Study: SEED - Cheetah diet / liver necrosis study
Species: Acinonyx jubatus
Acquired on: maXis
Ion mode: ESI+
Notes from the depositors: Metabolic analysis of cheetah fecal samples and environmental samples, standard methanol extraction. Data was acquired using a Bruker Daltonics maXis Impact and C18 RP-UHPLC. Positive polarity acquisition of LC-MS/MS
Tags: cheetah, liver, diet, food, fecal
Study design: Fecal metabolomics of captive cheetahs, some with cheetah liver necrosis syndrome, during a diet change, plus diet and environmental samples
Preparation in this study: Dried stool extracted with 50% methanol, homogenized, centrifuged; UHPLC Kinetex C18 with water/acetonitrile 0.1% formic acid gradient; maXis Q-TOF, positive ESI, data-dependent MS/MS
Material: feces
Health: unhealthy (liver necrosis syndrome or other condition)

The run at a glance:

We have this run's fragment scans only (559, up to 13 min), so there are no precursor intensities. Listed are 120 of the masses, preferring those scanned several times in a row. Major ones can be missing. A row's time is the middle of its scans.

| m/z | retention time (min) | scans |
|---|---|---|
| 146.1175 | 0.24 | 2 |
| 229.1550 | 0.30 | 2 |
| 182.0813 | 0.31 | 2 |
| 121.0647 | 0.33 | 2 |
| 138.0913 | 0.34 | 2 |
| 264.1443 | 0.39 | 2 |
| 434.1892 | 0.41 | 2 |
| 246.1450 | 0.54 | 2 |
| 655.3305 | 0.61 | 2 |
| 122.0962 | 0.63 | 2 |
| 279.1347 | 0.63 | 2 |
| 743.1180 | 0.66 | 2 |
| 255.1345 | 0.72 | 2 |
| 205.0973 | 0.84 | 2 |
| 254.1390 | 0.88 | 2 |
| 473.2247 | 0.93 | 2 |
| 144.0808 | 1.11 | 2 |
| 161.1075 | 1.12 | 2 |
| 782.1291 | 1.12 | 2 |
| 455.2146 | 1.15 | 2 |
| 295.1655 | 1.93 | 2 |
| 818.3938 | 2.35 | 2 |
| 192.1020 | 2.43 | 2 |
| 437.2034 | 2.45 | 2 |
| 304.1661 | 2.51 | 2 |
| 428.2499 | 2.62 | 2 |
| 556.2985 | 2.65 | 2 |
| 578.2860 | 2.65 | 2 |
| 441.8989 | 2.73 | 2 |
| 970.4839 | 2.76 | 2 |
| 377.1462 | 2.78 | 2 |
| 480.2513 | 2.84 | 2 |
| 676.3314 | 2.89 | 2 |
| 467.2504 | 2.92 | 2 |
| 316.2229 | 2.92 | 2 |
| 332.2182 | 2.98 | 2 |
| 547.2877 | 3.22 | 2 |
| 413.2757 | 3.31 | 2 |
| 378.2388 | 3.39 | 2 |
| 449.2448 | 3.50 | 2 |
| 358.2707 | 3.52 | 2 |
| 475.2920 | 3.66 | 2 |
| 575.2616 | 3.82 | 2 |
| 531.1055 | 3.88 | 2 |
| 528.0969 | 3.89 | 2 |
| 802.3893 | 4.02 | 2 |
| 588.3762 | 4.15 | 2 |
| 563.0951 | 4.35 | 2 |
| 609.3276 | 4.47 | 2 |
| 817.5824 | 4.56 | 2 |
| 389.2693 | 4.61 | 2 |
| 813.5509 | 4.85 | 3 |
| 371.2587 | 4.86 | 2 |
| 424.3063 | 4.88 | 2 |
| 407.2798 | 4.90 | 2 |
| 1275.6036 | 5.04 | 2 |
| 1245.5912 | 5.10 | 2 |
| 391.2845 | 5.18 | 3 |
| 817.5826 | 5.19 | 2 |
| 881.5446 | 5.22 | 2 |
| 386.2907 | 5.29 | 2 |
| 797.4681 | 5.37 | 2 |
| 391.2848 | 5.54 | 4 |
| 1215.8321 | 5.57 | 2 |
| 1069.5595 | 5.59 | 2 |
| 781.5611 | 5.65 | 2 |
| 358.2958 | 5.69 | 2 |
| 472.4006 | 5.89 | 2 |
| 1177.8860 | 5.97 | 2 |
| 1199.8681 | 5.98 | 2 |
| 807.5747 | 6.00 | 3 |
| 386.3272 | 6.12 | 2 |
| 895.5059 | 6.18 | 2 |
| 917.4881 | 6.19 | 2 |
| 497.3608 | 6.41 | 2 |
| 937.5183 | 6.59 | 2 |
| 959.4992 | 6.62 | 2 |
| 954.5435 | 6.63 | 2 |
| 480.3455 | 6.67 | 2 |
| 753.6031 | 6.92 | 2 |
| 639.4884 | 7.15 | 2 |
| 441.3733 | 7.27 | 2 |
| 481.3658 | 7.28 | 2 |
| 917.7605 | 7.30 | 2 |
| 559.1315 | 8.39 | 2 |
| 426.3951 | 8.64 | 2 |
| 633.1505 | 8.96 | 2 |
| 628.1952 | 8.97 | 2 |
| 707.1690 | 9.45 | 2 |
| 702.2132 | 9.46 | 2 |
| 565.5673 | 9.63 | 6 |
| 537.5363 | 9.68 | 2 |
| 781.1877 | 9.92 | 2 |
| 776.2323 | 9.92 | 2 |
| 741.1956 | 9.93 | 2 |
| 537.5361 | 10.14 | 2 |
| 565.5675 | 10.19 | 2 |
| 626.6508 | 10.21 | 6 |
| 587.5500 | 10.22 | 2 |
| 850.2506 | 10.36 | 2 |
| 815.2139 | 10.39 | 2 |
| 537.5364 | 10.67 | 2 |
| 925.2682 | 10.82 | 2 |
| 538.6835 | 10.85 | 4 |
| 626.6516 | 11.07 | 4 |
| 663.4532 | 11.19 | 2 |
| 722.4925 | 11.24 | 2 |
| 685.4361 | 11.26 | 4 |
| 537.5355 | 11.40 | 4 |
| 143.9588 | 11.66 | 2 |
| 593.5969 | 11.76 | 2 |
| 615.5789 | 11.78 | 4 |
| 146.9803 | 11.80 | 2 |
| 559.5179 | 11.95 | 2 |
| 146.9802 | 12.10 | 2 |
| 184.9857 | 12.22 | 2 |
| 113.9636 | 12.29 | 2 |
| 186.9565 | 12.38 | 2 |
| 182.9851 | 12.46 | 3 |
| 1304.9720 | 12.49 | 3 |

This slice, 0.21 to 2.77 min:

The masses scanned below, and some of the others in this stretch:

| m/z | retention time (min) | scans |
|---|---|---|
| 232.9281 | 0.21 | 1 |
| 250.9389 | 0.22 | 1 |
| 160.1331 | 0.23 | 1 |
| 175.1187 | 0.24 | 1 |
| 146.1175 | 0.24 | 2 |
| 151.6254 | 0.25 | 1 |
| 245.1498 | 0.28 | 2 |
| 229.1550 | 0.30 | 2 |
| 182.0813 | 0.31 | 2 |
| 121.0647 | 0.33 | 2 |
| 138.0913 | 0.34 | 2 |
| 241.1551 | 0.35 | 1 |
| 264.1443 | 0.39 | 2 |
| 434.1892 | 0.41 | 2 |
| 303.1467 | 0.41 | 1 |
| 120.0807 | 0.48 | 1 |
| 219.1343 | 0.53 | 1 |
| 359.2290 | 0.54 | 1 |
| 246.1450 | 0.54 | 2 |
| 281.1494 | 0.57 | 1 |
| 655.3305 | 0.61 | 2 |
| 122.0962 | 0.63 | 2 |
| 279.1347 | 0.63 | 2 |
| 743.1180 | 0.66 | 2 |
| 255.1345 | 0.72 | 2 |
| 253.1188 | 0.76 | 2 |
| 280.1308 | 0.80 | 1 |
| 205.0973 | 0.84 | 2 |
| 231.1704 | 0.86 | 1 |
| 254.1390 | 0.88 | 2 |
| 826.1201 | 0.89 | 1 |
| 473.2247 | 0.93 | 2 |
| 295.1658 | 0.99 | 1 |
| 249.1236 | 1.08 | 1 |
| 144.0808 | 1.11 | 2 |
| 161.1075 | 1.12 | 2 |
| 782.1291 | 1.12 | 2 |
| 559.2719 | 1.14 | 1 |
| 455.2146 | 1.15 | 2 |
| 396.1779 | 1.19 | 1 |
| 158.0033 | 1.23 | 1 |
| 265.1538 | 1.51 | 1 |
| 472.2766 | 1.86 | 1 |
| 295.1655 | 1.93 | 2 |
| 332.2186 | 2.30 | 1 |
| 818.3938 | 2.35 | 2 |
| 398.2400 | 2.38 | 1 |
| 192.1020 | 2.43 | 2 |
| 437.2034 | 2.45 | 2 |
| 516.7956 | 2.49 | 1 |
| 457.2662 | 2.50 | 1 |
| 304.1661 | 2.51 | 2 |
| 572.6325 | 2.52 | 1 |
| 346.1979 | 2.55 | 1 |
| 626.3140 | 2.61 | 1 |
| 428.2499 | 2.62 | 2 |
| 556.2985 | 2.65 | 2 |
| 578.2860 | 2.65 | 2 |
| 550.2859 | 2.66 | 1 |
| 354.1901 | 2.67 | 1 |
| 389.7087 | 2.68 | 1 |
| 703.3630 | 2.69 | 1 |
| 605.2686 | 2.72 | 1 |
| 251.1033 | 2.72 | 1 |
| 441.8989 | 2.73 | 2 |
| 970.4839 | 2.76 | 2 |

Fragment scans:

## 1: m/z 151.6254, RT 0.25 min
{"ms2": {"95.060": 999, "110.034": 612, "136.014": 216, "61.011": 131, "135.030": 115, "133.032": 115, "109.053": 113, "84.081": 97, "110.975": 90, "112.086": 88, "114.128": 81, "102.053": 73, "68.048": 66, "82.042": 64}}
No formula scored well. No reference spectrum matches.

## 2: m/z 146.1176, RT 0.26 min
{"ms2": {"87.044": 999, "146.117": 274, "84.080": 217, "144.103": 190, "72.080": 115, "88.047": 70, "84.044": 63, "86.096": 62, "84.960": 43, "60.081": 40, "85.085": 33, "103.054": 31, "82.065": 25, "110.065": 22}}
The ion is C7H16NO2+. This scan alone may not settle the call. Estimated probability 0.98.
Peak formulas, by exact mass:
- m/z 84.044 C4H6NO+
- m/z 84.080 C5H10N+
- m/z 86.096 C5H12N+
- m/z 87.044 C4H7O2+
- m/z 146.117 precursor

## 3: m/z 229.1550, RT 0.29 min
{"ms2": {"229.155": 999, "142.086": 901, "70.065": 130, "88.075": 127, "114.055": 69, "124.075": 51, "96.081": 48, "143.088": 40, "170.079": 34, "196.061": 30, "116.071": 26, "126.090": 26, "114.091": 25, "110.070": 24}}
[M]+ of C11H21N2O3; best candidate, uncertain: Tmap, CC(C(=O)N1CCCC1C(=O)[O-])[N+](C)(C)C. Estimated probability 0.66.
Peak formulas, by exact mass:
- m/z 70.065 C4H8N+
- m/z 88.075 C4H10NO+
- m/z 96.081 C6H10N+
- m/z 114.055 C5H8NO2+
- m/z 124.075 C7H10NO+
- m/z 142.086 C7H12NO2+
- m/z 229.155 precursor
Chance of each structure:
- 66% Tmap, CC(C(=O)N1CCCC1C(=O)[O-])[N+](C)(C)C as [M]+
- 3% C[N+](C)(C)CCC(=O)N1CCCC1C(=O)O as [M]+ (in silico)
- 31% something else

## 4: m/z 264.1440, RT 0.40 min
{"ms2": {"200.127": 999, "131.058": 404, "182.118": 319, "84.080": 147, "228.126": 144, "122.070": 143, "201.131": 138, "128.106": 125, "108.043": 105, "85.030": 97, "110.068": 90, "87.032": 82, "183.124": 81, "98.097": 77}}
Tentative composition C11H22NO6+. Estimated probability 0.86.
Peak formulas, by exact mass:
- m/z 98.097 C6H12N+
- m/z 182.118 C10H16NO2+
- m/z 200.127 C10H18NO3+

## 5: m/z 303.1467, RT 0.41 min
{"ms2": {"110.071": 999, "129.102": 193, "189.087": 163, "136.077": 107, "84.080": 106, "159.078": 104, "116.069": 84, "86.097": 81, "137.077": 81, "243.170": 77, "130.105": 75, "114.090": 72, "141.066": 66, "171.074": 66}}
Small ions: 141.066 C6H9N2O2+, 129.102 C6H13N2O+, 110.071 C5H8N3+, 86.097 C5H12N+, 84.080 C5H10N+. Often a marker: 110.071 (histidine immonium); isomers are possible. No formula scored well. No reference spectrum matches.

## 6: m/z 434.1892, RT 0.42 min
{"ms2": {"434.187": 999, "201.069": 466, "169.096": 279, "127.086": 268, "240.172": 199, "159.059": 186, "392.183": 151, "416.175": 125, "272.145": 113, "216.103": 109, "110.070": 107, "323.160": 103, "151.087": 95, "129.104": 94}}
Ion C17H32N5O4S2+, likely [M+H]+ of C17H31N5O4S2; structure open. This scan alone may not settle the call. Estimated probability 0.81.
Peak formulas, by exact mass:
- m/z 127.086 C6H11N2O+
- m/z 151.087 C8H11N2O+
- m/z 159.059 C6H11N2OS+
- m/z 169.096 C6H11N5O+•
- m/z 201.069 C8H13N2O2S+
- m/z 434.187 precursor

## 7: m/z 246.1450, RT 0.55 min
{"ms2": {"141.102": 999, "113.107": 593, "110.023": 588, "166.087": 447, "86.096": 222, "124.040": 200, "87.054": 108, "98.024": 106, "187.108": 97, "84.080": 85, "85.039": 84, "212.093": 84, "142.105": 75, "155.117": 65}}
Tentatively Asn-Leu, CC(C)CC(NC(=O)C(N)CC(N)=O)C(=O)O or a related isomer (C10H19N3O4, [M+H]+). Estimated probability 0.65. Likely class: Carboxylic acids and derivatives.
Peak formulas, by exact mass:
- m/z 84.080 C5H10N+
- m/z 85.039 C3H5N2O+
- m/z 86.096 C5H12N+
- m/z 98.024 C4H4NO2+
- m/z 110.023 C5H4NO2+
- m/z 113.107 C6H13N2+
- m/z 124.040 C6H6NO2+
- m/z 141.102 C7H13N2O+
- m/z 155.117 C8H15N2O+
- m/z 166.087 C9H12NO2+
- m/z 187.108 C8H15N2O3+

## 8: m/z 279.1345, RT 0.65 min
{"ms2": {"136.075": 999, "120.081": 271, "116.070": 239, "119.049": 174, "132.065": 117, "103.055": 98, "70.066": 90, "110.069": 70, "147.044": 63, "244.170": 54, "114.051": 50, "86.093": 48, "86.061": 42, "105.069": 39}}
Tentatively tyrosyl-proline, NC(Cc1ccc(O)cc1)C(=O)N1CCCC1C(=O)O or a related isomer (C14H18N2O4, [M+H]+). Estimated probability 0.66. Likely class: Carboxylic acids and derivatives.
Peak formulas, by exact mass:
- m/z 70.066 C4H8N+
- m/z 86.061 C4H8NO+
- m/z 103.055 C8H7+
- m/z 116.070 C5H10NO2+
- m/z 119.049 C8H7O+
- m/z 120.081 C8H10N+
- m/z 136.075 C8H10NO+
- m/z 147.044 C9H7O2+

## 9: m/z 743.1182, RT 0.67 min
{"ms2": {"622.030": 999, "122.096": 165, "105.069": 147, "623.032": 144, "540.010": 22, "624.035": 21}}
Small ions: 122.096 C8H12N+, 105.069 C8H9+. No formula scored well. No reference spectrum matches.

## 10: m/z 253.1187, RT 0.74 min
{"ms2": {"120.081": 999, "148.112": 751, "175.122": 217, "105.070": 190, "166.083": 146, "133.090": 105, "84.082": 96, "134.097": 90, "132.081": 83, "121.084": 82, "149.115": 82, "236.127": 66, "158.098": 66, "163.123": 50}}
Tentative composition C12H17N2O4+. Estimated probability 0.54.
Peak formulas, by exact mass:
- m/z 84.082 C5H10N+
- m/z 105.070 C8H9+
- m/z 120.081 C8H10N+
- m/z 132.081 C9H10N+
- m/z 134.097 C9H12N+
- m/z 148.112 C10H14N+
- m/z 163.123 C10H15N2+

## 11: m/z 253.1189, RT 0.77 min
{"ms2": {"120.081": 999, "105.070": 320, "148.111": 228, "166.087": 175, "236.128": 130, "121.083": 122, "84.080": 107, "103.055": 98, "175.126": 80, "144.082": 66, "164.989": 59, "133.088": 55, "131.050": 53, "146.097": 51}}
Tentatively Ser-phe, NC(CO)C(=O)NC(Cc1ccccc1)C(=O)O or a related isomer (C12H16N2O4, [M+H]+). Estimated probability 0.65. Likely class: Carboxylic acids and derivatives.
Peak formulas, by exact mass:
- m/z 84.080 C5H10N+
- m/z 103.055 C8H7+
- m/z 105.070 C8H9+
- m/z 120.081 C8H10N+
- m/z 146.097 C10H12N+
- m/z 148.111 C10H14N+
- m/z 166.087 C9H12NO2+
Chance of each structure for C12H16N2O4 [M+H]+:
- 38% Ser-phe, NC(CO)C(=O)NC(Cc1ccccc1)C(=O)O
- 3% H-Phe-Ser-OH, NC(Cc1ccccc1)C(=O)NC(CO)C(=O)O
- 59% something else

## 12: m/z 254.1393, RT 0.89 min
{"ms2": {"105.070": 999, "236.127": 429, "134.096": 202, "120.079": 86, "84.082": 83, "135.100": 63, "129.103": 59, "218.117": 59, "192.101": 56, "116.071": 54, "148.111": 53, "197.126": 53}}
Ion C13H20NO4+, likely [M+H]+ of C13H19NO4; structure open. This scan alone may not settle the call. Estimated probability 0.85.
Peak formulas, by exact mass:
- m/z 84.082 C5H10N+
- m/z 105.070 C8H9+
- m/z 116.071 C5H10NO2+
- m/z 134.096 C9H12N+
- m/z 218.117 C13H16NO2+

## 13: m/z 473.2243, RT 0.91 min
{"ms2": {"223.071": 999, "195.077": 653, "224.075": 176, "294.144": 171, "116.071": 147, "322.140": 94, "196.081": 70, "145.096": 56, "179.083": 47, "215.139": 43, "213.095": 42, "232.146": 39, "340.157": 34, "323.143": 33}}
Tentative composition C20H33N4O9+. Another ion of the same compound would help confirm this. Estimated probability 0.58.
Peak formulas, by exact mass:
- m/z 116.071 C5H10NO2+
- m/z 195.077 C9H11N2O3+
- m/z 215.139 C10H19N2O3+
- m/z 223.071 C10H11N2O4+
- m/z 294.144 C14H20N3O4+
- m/z 322.140 C15H20N3O5+

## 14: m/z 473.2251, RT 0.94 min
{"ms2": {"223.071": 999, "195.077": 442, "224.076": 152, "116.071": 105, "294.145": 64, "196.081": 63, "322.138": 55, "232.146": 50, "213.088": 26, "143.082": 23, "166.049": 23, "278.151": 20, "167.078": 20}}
Tentative composition C20H33N4O9+. Another ion of the same compound would help confirm this. Estimated probability 0.59.
Peak formulas, by exact mass:
- m/z 116.071 C5H10NO2+
- m/z 195.077 C9H11N2O3+
- m/z 223.071 C10H11N2O4+
- m/z 294.145 C14H20N3O4+

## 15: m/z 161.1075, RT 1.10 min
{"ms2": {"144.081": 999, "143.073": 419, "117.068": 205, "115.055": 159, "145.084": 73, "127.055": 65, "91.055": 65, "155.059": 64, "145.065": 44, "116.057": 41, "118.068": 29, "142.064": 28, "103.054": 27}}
Likely Tryptamine, NCCc1c[nH]c2ccccc12 (C10H12N2, [M+H]+). Estimated probability 0.83. Likely class: Indoles and derivatives.
Peak formulas, by exact mass:
- m/z 91.055 C7H7+
- m/z 115.055 C9H7+
- m/z 143.073 C10H9N+•
- m/z 144.081 C10H10N+
Chance of each structure for C10H12N2 [M+H]+:
- 83% Tryptamine, NCCc1c[nH]c2ccccc12
- 17% something else

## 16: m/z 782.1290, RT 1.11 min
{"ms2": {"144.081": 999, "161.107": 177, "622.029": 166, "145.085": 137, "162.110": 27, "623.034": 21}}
Small ions: 161.107 C10H13N2+, 144.081 C10H10N+. No formula scored well. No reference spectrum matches.

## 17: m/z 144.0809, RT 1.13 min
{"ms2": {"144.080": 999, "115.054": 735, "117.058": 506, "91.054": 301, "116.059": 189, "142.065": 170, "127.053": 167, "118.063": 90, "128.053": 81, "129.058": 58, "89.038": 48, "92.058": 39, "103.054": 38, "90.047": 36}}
Comes out with scan 15, and the two masses fit one molecule, C10H12N2, as [M+H]+ there and [M+H-NH3]+ here. That would make the ion C10H10N+.

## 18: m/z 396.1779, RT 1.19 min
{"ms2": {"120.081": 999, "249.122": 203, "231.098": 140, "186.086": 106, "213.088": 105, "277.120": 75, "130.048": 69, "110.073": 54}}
Tentatively Phe-Glu-Thr, CC(O)C(NC(=O)C(CCC(=O)O)NC(=O)C(N)Cc1ccccc1)C(=O)O or a related isomer (C18H25N3O7, [M+H]+). Estimated probability 0.52.
Peak formulas, by exact mass:
- m/z 120.081 C8H10N+
- m/z 213.088 C9H13N2O4+
- m/z 231.098 C9H15N2O5+
Chance of each structure for C18H25N3O7 [M+H]+:
- 22% Phe-Glu-Thr, CC(O)C(NC(=O)C(CCC(=O)O)NC(=O)C(N)Cc1ccccc1)C(=O)O
- 20% Glu-Phe-Thr, CC(O)C(NC(=O)C(Cc1ccccc1)NC(=O)C(N)CCC(=O)O)C(=O)O
- 58% something else

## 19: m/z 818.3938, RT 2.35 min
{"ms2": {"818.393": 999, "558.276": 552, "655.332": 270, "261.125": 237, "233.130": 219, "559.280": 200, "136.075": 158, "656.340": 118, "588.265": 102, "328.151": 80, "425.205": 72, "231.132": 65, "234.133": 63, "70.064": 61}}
Tentative composition C38H56N7O13+. Estimated probability 0.64.
Peak formulas, by exact mass:
- m/z 136.075 C8H10NO+
- m/z 233.130 C13H17N2O2+
- m/z 558.276 C24H40N5O10+
- m/z 818.393 precursor

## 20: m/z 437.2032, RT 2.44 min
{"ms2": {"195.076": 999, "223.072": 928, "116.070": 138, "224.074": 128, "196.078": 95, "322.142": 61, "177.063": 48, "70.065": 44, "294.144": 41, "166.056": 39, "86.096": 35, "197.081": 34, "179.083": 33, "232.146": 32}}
Tentative composition C20H29N4O7+. Estimated probability 0.58.
Peak formulas, by exact mass:
- m/z 70.065 C4H8N+
- m/z 116.070 C5H10NO2+
- m/z 177.063 C4H9N4O4+
- m/z 195.076 C9H11N2O3+
- m/z 223.072 C10H11N2O4+
- m/z 294.144 C14H20N3O4+

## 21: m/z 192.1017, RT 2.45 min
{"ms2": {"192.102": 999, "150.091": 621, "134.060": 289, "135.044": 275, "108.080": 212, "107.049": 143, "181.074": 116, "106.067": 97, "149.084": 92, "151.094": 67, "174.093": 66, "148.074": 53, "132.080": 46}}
The ion is C11H14NO2+. This scan alone may not settle the call. Estimated probability 0.95.
Peak formulas, by exact mass:
- m/z 107.049 C7H7O+
- m/z 132.080 C9H10N+
- m/z 134.060 C8H8NO+
- m/z 135.044 C8H7O2+
- m/z 149.084 C9H11NO+•
- m/z 150.091 C9H12NO+
- m/z 192.102 precursor

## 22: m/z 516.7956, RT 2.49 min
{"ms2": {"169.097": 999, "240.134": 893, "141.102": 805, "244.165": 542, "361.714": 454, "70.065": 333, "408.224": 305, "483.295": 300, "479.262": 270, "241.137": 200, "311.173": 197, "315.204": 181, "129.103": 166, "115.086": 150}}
Small ions: 169.097 C8H13N2O2+, 141.102 C7H13N2O+, 115.086 C5H11N2O+, 70.065 C4H8N+. Often a marker: 70.065 (proline immonium); isomers are possible. No formula scored well. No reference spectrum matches.

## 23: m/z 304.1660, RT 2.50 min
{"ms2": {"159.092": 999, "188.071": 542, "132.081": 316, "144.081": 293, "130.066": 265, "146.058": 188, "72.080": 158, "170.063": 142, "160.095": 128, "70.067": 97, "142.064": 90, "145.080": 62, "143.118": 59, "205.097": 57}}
Tentatively Val-trp, CC(C)C(N)C(=O)NC(Cc1c[nH]c2ccccc12)C(=O)O or a related isomer (C16H21N3O3, [M+H]+). Estimated probability 0.60. Likely class: Carboxylic acids and derivatives.
Peak formulas, by exact mass:
- m/z 72.080 C4H10N+
- m/z 130.066 C9H8N+
- m/z 132.081 C9H10N+
- m/z 143.118 C7H15N2O+
- m/z 144.081 C10H10N+
- m/z 159.092 C10H11N2+
- m/z 188.071 C11H10NO2+
- m/z 205.097 C11H13N2O2+

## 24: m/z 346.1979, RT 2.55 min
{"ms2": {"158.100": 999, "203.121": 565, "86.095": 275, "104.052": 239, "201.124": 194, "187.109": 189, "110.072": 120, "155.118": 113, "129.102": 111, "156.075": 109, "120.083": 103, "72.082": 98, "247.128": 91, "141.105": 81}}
The ion is C15H28N3O6+. This scan alone may not settle the call. Some main peaks are unassigned, so the spectrum may be mixed.

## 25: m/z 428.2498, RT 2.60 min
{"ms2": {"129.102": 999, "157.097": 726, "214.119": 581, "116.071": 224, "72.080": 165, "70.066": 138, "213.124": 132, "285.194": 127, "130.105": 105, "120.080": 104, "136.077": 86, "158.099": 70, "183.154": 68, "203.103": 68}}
Tentatively CC(C)C(NC(=O)CN)C(=O)NCC(=O)NC(C(=O)N1CCCC1C(=O)O)C(C)C or a related isomer (C19H33N5O6, [M+H]+). Estimated probability 0.59. Likely class: Polypeptides.
Peak formulas, by exact mass:
- m/z 70.066 C4H8N+
- m/z 116.071 C5H10NO2+
- m/z 120.080 C8H10N+
- m/z 129.102 C6H13N2O+
- m/z 136.077 C8H10NO+
- m/z 157.097 C7H13N2O2+
- m/z 203.103 C8H15N2O4+
- m/z 213.124 C10H17N2O3+
- m/z 214.119 C9H16N3O3+

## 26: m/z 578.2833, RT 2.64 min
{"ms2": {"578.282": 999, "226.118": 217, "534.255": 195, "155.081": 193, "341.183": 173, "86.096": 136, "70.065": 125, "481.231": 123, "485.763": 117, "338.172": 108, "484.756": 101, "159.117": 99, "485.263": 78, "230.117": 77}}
Tentative composition C27H40N5O9+. The call may need more than this one scan. Estimated probability 0.72.
Peak formulas, by exact mass:
- m/z 70.065 C4H8N+
- m/z 86.096 C5H12N+
- m/z 155.081 C7H11N2O2+
- m/z 159.117 C12H15+
- m/z 226.118 C10H16N3O3+
- m/z 230.117 C12H14N4O+•
- m/z 338.172 C16H24N3O5+
- m/z 341.183 C15H25N4O5+
- m/z 534.255 C25H36N5O8+
- m/z 578.282 precursor
Chance of each structure for C27H39N5O9 [M+H]+:
- 7% CC(C)CC(NC(=O)C(Cc1ccccc1)NC(=O)C(N)CC(=O)O)C(=O)N1CCCC1C(=O)NC(CO)C(=O)O (in silico)
- 4% CCC(C)C(NC(=O)C(Cc1ccccc1)NC(=O)C(N)CC(=O)O)C(=O)N1CCCC1C(=O)NC(CO)C(=O)O (in silico)
- 89% something else

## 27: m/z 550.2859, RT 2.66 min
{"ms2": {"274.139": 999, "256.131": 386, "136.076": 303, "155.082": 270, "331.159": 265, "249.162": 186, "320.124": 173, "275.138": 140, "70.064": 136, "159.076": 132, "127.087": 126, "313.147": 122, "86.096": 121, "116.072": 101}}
Small ions: 159.076 C6H11N2O3+, 155.082 C7H11N2O2+, 136.076 C8H10NO+, 127.087 C6H11N2O+. Often a marker: 136.076 (tyrosine immonium); isomers are possible. No formula scored well. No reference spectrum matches.

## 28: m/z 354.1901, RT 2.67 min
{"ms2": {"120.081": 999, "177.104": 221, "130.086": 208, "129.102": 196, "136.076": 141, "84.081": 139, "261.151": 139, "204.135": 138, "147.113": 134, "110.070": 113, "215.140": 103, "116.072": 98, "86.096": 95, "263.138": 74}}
Small ions: 147.113 C6H15N2O2+, 136.076 C8H10NO+, 130.086 C6H12NO2+, 120.081 C8H10N+, 84.081 C5H10N+. Often a marker: 120.081 (phenylalanine immonium); isomers are possible. No formula scored well. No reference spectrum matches.

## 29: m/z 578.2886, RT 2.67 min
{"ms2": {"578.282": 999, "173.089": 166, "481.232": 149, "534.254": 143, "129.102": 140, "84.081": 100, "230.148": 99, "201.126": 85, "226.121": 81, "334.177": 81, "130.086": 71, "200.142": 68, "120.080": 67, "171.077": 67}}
Small ions: 84.081 C5H10N+. Often a marker: 84.081 (lysine or pipecolate immonium); isomers are possible. No formula scored well. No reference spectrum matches.

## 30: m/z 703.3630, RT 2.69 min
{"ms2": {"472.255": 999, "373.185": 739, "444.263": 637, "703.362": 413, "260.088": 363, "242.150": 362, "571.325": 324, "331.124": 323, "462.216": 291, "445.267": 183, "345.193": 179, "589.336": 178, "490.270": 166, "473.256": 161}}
No formula scored well. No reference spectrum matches.

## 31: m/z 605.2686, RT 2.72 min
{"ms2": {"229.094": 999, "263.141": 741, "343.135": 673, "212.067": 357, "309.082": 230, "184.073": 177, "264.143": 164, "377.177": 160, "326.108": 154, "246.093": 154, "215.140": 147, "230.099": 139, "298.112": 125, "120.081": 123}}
Ion C26H37N8O9+, likely [M+H]+ of C26H36N8O9; structure open. Estimated probability 0.89. Likely class: Polypeptides.
Peak formulas, by exact mass:
- m/z 120.081 C8H10N+
- m/z 212.067 C8H10N3O4+
- m/z 246.093 C5H16N3O8+
- m/z 298.112 C10H20NO9+
- m/z 343.135 C12H19N6O6+
Chance of each structure for C26H36N8O9 [M+H]+:
- 23% NC(=O)CC(N)C(=O)NC(CC(N)=O)C(=O)NC(CC(N)=O)C(=O)N1CCCC1C(=O)NC(Cc1ccccc1)C(=O)O (in silico)
- 77% something else

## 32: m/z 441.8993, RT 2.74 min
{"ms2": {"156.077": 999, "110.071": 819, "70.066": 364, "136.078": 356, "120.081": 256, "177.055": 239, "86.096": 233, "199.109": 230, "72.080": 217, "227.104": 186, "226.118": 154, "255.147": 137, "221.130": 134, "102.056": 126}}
Small ions: 156.077 C6H10N3O2+, 120.081 C8H10N+, 110.071 C5H8N3+, 86.096 C5H12N+. Often a marker: 120.081 (phenylalanine immonium), 110.071 (histidine immonium), 86.096 (leucine or isoleucine immonium); isomers are possible. No formula scored well. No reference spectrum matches.

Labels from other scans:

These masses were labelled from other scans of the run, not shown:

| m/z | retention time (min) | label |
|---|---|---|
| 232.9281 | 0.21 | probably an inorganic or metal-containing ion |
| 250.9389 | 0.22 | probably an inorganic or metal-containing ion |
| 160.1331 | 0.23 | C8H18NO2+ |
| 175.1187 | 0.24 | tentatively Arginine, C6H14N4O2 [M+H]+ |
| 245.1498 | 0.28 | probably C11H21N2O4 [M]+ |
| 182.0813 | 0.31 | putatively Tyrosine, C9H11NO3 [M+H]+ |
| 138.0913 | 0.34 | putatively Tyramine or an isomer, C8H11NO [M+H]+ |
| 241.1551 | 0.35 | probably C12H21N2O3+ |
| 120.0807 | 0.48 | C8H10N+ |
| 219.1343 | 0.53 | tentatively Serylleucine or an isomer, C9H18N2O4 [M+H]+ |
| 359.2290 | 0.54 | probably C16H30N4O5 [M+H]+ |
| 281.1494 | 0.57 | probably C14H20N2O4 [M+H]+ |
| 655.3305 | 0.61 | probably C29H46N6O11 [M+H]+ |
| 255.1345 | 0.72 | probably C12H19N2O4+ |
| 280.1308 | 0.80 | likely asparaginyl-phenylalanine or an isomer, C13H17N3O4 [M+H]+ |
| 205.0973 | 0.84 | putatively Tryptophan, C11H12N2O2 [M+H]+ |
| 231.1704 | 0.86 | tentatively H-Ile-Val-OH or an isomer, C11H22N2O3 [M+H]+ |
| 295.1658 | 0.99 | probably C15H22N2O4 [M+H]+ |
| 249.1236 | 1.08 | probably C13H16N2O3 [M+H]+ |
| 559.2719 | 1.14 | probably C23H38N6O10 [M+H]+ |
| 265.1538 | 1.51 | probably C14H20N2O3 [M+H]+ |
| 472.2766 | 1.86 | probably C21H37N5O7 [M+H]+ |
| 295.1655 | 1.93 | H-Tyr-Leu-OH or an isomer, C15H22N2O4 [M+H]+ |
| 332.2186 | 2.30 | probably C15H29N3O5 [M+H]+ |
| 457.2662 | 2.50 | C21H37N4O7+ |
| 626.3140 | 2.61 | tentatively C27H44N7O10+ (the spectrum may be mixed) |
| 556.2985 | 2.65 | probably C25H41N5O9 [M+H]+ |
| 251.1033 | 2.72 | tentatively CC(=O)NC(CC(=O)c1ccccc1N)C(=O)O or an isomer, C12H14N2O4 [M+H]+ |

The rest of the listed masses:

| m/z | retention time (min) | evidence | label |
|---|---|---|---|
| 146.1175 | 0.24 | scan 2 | probably C7H16NO2+ |
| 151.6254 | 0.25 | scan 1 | unassigned |
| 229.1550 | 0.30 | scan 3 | tentatively Tmap, C11H21N2O3 [M]+ |
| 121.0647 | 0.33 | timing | probably [M+H-NH3]+ of the molecule that gives 138.0913 (putatively Tyramine or an isomer) |
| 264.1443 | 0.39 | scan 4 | tentatively C11H22NO6+ |
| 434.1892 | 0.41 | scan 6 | probably C17H31N5O4S2 [M+H]+ |
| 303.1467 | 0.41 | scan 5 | unassigned |
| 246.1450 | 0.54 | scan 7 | tentatively Asn-Leu or an isomer, C10H19N3O4 [M+H]+ |
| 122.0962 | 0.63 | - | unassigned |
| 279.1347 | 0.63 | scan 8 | tentatively tyrosyl-proline or an isomer, C14H18N2O4 [M+H]+ |
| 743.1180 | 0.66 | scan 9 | unassigned |
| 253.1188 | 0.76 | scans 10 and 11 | tentatively Ser-phe or an isomer, C12H16N2O4 [M+H]+ |
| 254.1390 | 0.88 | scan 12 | probably C13H19NO4 [M+H]+ |
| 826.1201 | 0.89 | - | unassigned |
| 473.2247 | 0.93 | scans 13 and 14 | tentatively C20H33N4O9+ |
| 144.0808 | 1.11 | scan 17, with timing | probably [M+H-NH3]+ of the molecule that gives 161.1075 (likely Tryptamine) |
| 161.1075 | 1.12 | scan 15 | likely Tryptamine, C10H12N2 [M+H]+ |
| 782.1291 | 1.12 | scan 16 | unassigned |
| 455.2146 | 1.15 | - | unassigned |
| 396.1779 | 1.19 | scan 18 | tentatively Phe-Glu-Thr or an isomer, C18H25N3O7 [M+H]+ |
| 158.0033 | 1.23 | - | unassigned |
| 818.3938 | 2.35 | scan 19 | tentatively C38H56N7O13+ |
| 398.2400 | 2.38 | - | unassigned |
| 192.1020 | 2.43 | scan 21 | probably C11H14NO2+ |
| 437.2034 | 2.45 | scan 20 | tentatively C20H29N4O7+ |
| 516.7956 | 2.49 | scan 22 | unassigned |
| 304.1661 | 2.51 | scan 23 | tentatively Val-trp or an isomer, C16H21N3O3 [M+H]+ |
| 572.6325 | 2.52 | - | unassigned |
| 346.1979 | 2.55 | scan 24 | probably C15H28N3O6+ (the spectrum may be mixed) |
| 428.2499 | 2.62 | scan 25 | tentatively CC(C)C(NC(=O)CN)C(=O)NCC(=O)NC(C(=O)N1CCCC1C(=O)O)C(C)C or an isomer, C19H33N5O6 [M+H]+ |
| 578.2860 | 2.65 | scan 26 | tentatively C27H40N5O9+ |
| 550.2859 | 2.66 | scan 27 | unassigned |
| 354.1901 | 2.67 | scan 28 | unassigned |
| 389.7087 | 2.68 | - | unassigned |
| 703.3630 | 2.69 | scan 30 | unassigned |
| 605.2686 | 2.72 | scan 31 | probably C26H36N8O9 [M+H]+ |
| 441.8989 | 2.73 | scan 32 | unassigned |
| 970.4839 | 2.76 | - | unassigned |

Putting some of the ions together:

- At 0.34 min, 2 masses probably come from one molecule, putatively Tyramine or an isomer (C8H11NO): 138.0913 [M+H]+ and 121.0647 [M+H-NH3]+.
- At 1.12 min, 2 masses probably come from one molecule, likely Tryptamine (C10H12N2): 161.1075 [M+H]+ and 144.0808 [M+H-NH3]+.